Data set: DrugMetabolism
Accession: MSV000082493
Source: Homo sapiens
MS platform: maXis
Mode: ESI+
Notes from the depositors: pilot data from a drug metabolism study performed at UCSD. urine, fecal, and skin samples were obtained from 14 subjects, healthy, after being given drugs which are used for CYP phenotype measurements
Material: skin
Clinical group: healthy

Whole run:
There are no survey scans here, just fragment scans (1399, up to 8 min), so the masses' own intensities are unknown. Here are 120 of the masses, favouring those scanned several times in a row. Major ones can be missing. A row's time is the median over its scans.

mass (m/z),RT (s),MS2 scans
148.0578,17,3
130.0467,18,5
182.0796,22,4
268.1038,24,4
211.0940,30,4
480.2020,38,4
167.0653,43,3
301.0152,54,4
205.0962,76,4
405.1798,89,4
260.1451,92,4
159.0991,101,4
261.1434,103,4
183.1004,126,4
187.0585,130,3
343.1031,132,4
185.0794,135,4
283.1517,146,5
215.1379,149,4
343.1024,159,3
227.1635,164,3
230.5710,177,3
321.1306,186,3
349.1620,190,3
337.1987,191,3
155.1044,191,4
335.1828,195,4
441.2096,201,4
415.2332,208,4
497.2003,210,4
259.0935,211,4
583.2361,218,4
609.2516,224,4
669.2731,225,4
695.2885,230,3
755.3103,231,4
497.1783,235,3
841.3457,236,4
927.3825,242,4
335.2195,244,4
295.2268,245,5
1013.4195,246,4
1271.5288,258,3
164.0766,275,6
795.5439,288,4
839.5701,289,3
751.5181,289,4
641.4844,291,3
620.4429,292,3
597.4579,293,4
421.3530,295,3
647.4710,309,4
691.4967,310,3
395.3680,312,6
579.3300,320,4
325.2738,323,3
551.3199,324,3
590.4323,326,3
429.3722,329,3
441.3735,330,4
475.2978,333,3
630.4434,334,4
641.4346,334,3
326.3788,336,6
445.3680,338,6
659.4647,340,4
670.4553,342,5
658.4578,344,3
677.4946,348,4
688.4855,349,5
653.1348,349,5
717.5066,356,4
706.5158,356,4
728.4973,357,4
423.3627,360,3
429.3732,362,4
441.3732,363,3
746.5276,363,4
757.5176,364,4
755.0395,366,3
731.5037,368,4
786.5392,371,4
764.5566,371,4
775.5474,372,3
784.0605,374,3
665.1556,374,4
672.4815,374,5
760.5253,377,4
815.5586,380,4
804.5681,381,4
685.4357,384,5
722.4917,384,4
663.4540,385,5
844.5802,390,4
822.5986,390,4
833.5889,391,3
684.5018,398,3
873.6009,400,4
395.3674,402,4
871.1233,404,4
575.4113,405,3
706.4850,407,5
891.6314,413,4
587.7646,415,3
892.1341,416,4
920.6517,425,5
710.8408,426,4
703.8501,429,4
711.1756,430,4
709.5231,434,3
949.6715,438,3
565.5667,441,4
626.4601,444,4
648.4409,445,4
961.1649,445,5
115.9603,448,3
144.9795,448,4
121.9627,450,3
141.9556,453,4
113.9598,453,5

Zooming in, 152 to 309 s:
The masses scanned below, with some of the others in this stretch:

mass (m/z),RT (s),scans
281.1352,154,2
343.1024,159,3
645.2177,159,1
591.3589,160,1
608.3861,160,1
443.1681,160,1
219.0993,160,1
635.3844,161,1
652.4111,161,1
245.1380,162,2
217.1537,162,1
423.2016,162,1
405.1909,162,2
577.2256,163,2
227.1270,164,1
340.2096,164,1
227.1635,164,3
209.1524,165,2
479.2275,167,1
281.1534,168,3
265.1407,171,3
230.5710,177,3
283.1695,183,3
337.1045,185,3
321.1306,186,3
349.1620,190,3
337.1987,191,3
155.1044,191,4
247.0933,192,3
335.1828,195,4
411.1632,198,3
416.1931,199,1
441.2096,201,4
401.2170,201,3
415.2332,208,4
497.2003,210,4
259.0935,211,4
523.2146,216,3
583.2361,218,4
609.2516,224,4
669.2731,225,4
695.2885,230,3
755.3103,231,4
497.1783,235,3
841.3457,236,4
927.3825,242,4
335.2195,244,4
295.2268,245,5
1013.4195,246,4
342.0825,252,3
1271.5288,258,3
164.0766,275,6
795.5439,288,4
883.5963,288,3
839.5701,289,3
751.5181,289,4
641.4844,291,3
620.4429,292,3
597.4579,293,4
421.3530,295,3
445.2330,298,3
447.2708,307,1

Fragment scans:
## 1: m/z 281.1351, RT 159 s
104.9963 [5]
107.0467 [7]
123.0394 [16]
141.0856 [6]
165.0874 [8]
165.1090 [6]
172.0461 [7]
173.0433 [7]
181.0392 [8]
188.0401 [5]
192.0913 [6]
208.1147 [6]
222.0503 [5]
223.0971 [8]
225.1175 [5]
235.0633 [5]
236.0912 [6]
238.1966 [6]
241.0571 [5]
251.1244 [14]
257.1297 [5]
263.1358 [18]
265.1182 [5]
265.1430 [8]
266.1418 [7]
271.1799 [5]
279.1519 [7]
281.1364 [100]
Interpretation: Ion formula probably C15H21O5+. A better scan would help confirm this.

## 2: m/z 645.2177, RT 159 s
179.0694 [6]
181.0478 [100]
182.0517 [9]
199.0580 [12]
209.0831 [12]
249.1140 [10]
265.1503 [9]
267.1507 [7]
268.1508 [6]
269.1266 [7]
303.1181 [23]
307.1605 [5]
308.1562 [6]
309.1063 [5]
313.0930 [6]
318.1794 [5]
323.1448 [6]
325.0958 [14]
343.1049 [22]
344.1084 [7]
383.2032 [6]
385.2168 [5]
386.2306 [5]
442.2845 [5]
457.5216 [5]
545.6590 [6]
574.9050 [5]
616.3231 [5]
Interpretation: C32H37O14+; most likely C32H36O14 as [M+H]+. No structure assigned. A better scan would help confirm this. (p = 0.70).
Annotated peaks: 179.0694 C10H11O3+; 181.0478 C9H9O4+; 199.0580 C9H11O5+; 313.0930 C14H17O8+; 383.2032 C20H31O7+

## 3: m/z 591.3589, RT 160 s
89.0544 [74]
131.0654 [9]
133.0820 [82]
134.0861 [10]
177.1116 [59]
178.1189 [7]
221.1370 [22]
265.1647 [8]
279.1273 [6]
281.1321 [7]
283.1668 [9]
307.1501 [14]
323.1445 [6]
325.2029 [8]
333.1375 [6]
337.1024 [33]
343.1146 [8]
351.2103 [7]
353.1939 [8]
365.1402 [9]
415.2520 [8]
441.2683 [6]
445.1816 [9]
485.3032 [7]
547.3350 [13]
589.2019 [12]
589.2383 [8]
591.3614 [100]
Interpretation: Ion formula probably C26H55O14+. A better scan would help confirm this.

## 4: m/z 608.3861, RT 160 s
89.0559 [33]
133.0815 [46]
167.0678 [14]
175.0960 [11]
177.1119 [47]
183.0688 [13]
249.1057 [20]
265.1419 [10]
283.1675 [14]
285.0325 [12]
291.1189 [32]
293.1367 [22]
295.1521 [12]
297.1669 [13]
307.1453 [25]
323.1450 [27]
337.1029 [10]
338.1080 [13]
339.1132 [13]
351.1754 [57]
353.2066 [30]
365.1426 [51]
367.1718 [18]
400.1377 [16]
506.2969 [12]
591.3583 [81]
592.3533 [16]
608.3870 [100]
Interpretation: [M+NH4]+ of C26H54O14; a weak lead is HO-PEG13-OH, OCCOCCOCCOCCOCCOCCOCCOCCOCCOCCOCCOCCOCCO or something close to it.

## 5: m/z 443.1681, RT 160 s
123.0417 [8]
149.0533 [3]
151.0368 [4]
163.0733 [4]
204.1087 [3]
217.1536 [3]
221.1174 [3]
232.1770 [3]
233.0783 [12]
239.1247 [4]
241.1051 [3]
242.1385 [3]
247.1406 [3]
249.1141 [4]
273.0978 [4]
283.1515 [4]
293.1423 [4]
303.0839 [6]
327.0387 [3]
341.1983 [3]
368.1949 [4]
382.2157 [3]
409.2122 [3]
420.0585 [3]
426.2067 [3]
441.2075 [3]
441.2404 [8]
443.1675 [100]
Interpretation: Ion formula probably C22H28NaO8+.

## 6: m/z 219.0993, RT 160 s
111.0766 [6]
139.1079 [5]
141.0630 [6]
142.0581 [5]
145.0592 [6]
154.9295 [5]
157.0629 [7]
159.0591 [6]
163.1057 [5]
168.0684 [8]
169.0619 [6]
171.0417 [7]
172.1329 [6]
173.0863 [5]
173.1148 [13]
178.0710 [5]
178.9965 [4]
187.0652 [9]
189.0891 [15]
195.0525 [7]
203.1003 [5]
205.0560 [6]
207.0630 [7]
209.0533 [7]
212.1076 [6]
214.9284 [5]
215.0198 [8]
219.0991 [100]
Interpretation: Ion formula probably C13H15O3+. A better scan would help confirm this.

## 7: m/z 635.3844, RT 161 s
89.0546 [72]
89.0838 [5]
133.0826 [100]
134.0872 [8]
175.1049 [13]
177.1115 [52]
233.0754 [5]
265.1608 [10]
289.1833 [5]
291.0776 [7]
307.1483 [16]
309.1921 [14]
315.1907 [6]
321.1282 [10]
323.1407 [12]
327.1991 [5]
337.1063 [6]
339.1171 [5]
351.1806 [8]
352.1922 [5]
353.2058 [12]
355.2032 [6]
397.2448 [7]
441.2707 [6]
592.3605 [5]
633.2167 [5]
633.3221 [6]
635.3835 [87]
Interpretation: Ion formula probably C28H59O15+.

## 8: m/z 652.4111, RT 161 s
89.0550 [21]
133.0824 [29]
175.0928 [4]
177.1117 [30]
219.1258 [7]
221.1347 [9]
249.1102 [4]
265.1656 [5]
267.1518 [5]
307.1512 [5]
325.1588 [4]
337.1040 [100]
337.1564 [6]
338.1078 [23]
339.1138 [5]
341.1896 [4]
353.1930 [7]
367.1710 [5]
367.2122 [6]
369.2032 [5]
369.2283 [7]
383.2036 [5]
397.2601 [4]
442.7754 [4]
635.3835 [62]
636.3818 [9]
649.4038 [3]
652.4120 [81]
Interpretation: Ion formula probably C28H62NO15+. A better scan would help confirm this.

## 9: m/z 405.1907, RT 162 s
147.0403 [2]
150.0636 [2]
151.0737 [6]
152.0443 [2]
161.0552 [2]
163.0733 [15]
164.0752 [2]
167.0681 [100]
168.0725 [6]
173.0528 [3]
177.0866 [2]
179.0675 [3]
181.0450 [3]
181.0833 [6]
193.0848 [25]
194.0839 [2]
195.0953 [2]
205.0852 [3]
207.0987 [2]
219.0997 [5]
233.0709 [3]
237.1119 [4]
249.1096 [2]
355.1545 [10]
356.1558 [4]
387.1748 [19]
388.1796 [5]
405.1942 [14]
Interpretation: C22H29O7+; most likely C22H28O7 as [M+H]+. No structure assigned. (p = 0.83).
Annotated peaks: 151.0737 C9H11O2+; 163.0733 C10H11O2+; 167.0681 C9H11O3+; 181.0833 C10H13O3+; 193.0848 C11H13O3+; 219.0997 C13H15O3+; 355.1545 C21H23O5+; 387.1748 C22H27O6+
Possible structures (probability): 5,5'-Dimethoxysecoisolariciresinol, COc1cc(CC(CO)C(CO)Cc2cc(OC)c(O)c(OC)c2)cc(OC)c1O as [M+H-H2O]+, p=8%; COc1cc(CC2COCC2Cc2cc(OC)c(O)c(OC)c2)cc(OC)c1O as [M+H]+ (in silico), p=7%; COc1cc(CCC(=O)CC(O)CCc2cc(OC)c(O)c(OC)c2)ccc1O as [M+H]+, p=4%; COc1cc(CCC2CC(O)CC(c3cc(OC)c(O)c(OC)c3)O2)ccc1O as [M+H]+, p=4%; none of these, p=77%

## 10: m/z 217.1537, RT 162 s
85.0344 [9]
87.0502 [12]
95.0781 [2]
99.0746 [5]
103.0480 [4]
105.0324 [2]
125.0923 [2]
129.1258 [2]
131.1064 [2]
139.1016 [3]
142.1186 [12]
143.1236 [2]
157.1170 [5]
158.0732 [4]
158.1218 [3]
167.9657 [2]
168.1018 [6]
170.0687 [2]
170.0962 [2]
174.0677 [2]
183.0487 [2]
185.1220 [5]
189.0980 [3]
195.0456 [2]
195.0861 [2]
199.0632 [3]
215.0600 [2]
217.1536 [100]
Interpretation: Ion formula probably C10H21N2O3+. A better scan would help confirm this.

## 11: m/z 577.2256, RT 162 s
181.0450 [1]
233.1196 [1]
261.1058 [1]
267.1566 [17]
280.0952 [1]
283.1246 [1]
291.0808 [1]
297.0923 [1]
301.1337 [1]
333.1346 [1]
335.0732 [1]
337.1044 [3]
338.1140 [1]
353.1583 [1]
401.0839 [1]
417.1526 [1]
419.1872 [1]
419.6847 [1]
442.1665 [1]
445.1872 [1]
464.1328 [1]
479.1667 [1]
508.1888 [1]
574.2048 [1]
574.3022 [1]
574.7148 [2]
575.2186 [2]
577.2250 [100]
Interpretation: C27H38NaO12+; most likely C27H38O12 as [M+Na]+. No structure assigned. (p = 0.87). Class: Lignan glycosides. Another ion of the same compound would help confirm this.
Annotated peaks: 337.1044 C18H18NaO5+; 445.1872 C24H29O8+; 577.2250 C27H38NaO12+ precursor

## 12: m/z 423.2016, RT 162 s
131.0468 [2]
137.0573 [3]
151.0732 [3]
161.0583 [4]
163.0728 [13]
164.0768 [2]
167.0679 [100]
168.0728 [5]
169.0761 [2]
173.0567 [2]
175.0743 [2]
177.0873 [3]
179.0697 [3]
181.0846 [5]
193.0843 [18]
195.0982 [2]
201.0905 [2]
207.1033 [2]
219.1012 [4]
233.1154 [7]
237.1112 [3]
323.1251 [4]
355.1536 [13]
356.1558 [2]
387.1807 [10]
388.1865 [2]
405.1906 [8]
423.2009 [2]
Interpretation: Tentatively 5,5'-Dimethoxysecoisolariciresinol, COc1cc(CC(CO)C(CO)Cc2cc(OC)c(O)c(OC)c2)cc(OC)c1O (C22H30O8, [M+H]+). (p = 0.58).
Annotated peaks: 167.0679 C9H11O3+; 181.0846 C10H13O3+; 193.0843 C11H13O3+; 219.1012 C13H15O3+; 233.1154 C14H17O3+; 355.1536 C21H23O5+; 387.1807 C22H27O6+; 405.1906 C22H29O7+; 423.2009 C22H31O8+ precursor
Possible structures for C22H30O8 [M+H]+ (probability): 5,5'-Dimethoxysecoisolariciresinol, COc1cc(CC(CO)C(CO)Cc2cc(OC)c(O)c(OC)c2)cc(OC)c1O, p=58%; none of these, p=42%

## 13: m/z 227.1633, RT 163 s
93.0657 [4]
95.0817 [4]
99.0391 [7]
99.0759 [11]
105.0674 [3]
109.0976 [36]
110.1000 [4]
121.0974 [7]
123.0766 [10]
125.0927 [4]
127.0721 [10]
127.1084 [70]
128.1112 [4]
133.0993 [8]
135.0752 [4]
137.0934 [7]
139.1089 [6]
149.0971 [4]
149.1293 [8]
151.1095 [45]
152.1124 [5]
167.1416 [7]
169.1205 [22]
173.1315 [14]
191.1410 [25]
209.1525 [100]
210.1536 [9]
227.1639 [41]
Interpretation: C13H23O3+; most likely C13H22O3 as [M+H]+. No structure assigned. A better scan would help confirm this. (p = 0.90).
Annotated peaks: 133.0993 C10H13+; 149.0971 C10H13O+; 151.1095 C10H15O+; 167.1416 C11H19O+; 169.1205 C10H17O2+; 173.1315 C13H17+; 191.1410 C13H19O+; 209.1525 C13H21O2+; 227.1639 C13H23O3+ precursor

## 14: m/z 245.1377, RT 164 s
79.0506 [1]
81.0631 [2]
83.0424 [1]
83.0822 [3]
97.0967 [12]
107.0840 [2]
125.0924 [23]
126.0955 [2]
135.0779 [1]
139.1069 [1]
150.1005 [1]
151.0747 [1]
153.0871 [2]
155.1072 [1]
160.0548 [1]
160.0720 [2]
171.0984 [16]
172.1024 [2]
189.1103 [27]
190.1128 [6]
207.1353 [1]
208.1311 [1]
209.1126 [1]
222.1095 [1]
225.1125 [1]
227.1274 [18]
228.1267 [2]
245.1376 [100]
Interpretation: Ion formula probably C12H21O5+. A better scan would help confirm this.

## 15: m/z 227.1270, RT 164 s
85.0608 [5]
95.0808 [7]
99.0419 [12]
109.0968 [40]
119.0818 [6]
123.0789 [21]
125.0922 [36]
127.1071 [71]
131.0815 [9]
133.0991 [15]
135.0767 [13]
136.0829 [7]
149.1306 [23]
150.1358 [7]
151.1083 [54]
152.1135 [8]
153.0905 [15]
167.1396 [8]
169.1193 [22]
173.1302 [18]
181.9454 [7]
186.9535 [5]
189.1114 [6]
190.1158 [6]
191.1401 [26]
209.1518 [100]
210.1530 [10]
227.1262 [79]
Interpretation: Ion formula probably C12H19O4+. A better scan would help confirm this. Some main peaks are unassigned, so the spectrum may be mixed.

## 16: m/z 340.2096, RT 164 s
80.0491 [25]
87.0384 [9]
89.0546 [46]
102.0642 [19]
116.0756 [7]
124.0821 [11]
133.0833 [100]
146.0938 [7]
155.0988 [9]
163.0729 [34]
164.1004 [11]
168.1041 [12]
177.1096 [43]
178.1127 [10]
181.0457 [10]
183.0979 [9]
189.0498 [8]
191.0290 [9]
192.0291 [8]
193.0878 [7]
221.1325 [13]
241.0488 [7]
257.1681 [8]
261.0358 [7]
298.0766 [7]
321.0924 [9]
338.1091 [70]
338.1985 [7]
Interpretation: Fragments with one fitting formula: 102.0642 C3H8N3O+.

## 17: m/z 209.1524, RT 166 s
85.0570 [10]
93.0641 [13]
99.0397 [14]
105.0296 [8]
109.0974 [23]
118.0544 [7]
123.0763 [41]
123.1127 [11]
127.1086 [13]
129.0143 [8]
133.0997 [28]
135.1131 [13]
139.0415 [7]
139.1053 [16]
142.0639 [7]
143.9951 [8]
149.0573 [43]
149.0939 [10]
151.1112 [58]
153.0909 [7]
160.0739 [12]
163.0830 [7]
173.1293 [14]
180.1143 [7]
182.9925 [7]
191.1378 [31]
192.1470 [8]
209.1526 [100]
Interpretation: Comes out with scan 13, and the two masses fit one molecule, C13H22O3, as [M+H]+ there and [M+H-H2O]+ here. That would make the ion C13H21O2+.

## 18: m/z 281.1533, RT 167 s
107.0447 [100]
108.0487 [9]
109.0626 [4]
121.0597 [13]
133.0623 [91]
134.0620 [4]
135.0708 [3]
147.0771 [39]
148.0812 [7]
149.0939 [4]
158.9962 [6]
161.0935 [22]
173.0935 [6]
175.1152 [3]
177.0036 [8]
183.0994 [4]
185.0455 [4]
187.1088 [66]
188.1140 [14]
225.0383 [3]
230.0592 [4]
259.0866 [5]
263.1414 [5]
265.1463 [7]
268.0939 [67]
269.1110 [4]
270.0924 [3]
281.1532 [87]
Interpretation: Ion formula probably C19H21O2+. Another ion of the same compound would help confirm this. Some main peaks are unassigned, so the spectrum may be mixed.

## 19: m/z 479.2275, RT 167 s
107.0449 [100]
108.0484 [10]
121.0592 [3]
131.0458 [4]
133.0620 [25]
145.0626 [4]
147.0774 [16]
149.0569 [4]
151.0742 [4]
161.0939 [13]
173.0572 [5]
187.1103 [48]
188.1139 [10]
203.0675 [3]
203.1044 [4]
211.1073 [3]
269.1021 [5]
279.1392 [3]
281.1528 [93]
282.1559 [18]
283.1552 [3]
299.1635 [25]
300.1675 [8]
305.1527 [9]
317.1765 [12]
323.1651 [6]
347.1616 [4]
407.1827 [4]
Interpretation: Composition C25H35O9+; not identified further. (p = 1.00). Class: Diarylheptanoids.
Annotated peaks: 151.0742 C9H11O2+; 161.0939 C11H13O+; 173.0572 C11H9O2+; 187.1103 C13H15O+; 269.1021 C13H17O6+; 281.1528 C19H21O2+; 299.1635 C19H23O3+; 317.1765 C19H25O4+; 347.1616 C23H23O3+; 407.1827 C25H27O5+

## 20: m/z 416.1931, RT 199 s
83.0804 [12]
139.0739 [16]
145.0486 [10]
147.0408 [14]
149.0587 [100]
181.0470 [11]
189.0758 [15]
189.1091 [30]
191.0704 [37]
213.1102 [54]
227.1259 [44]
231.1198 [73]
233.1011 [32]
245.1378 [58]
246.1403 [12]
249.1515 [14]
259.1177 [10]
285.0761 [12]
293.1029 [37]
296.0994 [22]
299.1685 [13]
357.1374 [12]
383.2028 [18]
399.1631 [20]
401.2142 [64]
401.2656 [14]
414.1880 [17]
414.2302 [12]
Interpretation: Precursor loses NH3 to 399.1631, C8H13NO5 to 213.1102.

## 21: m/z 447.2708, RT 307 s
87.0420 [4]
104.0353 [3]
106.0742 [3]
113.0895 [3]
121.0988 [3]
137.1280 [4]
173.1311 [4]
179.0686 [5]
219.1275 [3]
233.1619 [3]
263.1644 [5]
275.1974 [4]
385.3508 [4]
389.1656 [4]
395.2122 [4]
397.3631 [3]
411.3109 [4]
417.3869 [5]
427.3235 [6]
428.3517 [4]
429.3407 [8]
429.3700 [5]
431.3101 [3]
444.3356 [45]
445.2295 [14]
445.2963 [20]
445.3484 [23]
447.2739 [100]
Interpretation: Fragments with one fitting formula: 87.0420 C4H7O2+.

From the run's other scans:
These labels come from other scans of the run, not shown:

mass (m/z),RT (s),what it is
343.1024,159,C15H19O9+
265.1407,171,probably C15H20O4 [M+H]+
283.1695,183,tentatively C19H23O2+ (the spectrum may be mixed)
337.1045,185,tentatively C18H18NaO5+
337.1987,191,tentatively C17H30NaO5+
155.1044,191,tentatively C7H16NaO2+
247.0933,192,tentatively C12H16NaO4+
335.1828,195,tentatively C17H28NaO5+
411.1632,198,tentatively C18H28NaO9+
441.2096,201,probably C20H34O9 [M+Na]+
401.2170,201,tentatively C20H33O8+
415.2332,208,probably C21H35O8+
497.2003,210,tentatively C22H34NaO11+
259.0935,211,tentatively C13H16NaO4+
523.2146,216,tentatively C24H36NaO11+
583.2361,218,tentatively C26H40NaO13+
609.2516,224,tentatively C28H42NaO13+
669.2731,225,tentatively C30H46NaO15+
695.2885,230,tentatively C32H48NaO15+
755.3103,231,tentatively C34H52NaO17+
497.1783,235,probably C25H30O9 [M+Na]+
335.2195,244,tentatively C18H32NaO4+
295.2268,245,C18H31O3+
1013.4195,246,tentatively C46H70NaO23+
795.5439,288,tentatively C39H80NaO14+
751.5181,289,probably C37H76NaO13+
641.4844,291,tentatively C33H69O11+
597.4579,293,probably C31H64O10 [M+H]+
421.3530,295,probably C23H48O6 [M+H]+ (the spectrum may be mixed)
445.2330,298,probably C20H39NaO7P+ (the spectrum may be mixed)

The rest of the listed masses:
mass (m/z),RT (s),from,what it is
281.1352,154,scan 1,tentatively C15H21O5+
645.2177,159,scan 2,probably C32H36O14 [M+H]+
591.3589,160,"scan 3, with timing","probably [M+H]+ of the molecule that gives 608.3861 (tentatively HO-PEG13-OH or an isomer), usually a lab contaminant"
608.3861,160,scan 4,"tentatively HO-PEG13-OH or an isomer, C26H54O14 [M+NH4]+, usually a lab contaminant"
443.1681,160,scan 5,tentatively C22H28NaO8+
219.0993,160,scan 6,tentatively C13H15O3+
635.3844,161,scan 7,"tentatively C28H59O15+, in a PEG-type series, so probably a contaminant"
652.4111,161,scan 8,tentatively C28H62NO15+
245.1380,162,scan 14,tentatively C12H21O5+
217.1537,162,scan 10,tentatively C10H21N2O3+
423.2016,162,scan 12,"tentatively 5,5'-Dimethoxysecoisolariciresinol, C22H30O8 [M+H]+"
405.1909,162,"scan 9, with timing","probably [M+H-H2O]+ of the molecule that gives 423.2016 (tentatively 5,5'-Dimethoxysecoisolariciresinol)"
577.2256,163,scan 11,probably C27H38O12 [M+Na]+
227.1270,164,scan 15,tentatively C12H19O4+ (the spectrum may be mixed)
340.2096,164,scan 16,unassigned
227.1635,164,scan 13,probably C13H22O3 [M+H]+
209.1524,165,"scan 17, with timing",probably [M+H-H2O]+ of the molecule that gives 227.1635 (C13H22O3)
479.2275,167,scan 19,C25H35O9+
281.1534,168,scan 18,tentatively C19H21O2+ (the spectrum may be mixed)
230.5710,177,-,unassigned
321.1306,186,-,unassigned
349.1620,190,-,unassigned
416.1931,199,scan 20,unassigned
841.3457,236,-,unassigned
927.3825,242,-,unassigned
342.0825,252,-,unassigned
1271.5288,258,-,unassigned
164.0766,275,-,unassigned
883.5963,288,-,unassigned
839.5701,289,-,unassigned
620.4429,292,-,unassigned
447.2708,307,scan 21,unassigned

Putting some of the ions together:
- At 160 s, 2 masses probably come from one molecule, tentatively HO-PEG13-OH or an isomer (C26H54O14), usually a lab contaminant: 608.3861 [M+NH4]+ and 591.3589 [M+H]+.
- At 162 s, 2 masses probably come from one molecule, tentatively 5,5'-Dimethoxysecoisolariciresinol (C22H30O8): 423.2016 [M+H]+ and 405.1909 [M+H-H2O]+.
- At 164 s, 2 masses probably come from one molecule, C13H22O3: 227.1635 [M+H]+ and 209.1524 [M+H-H2O]+.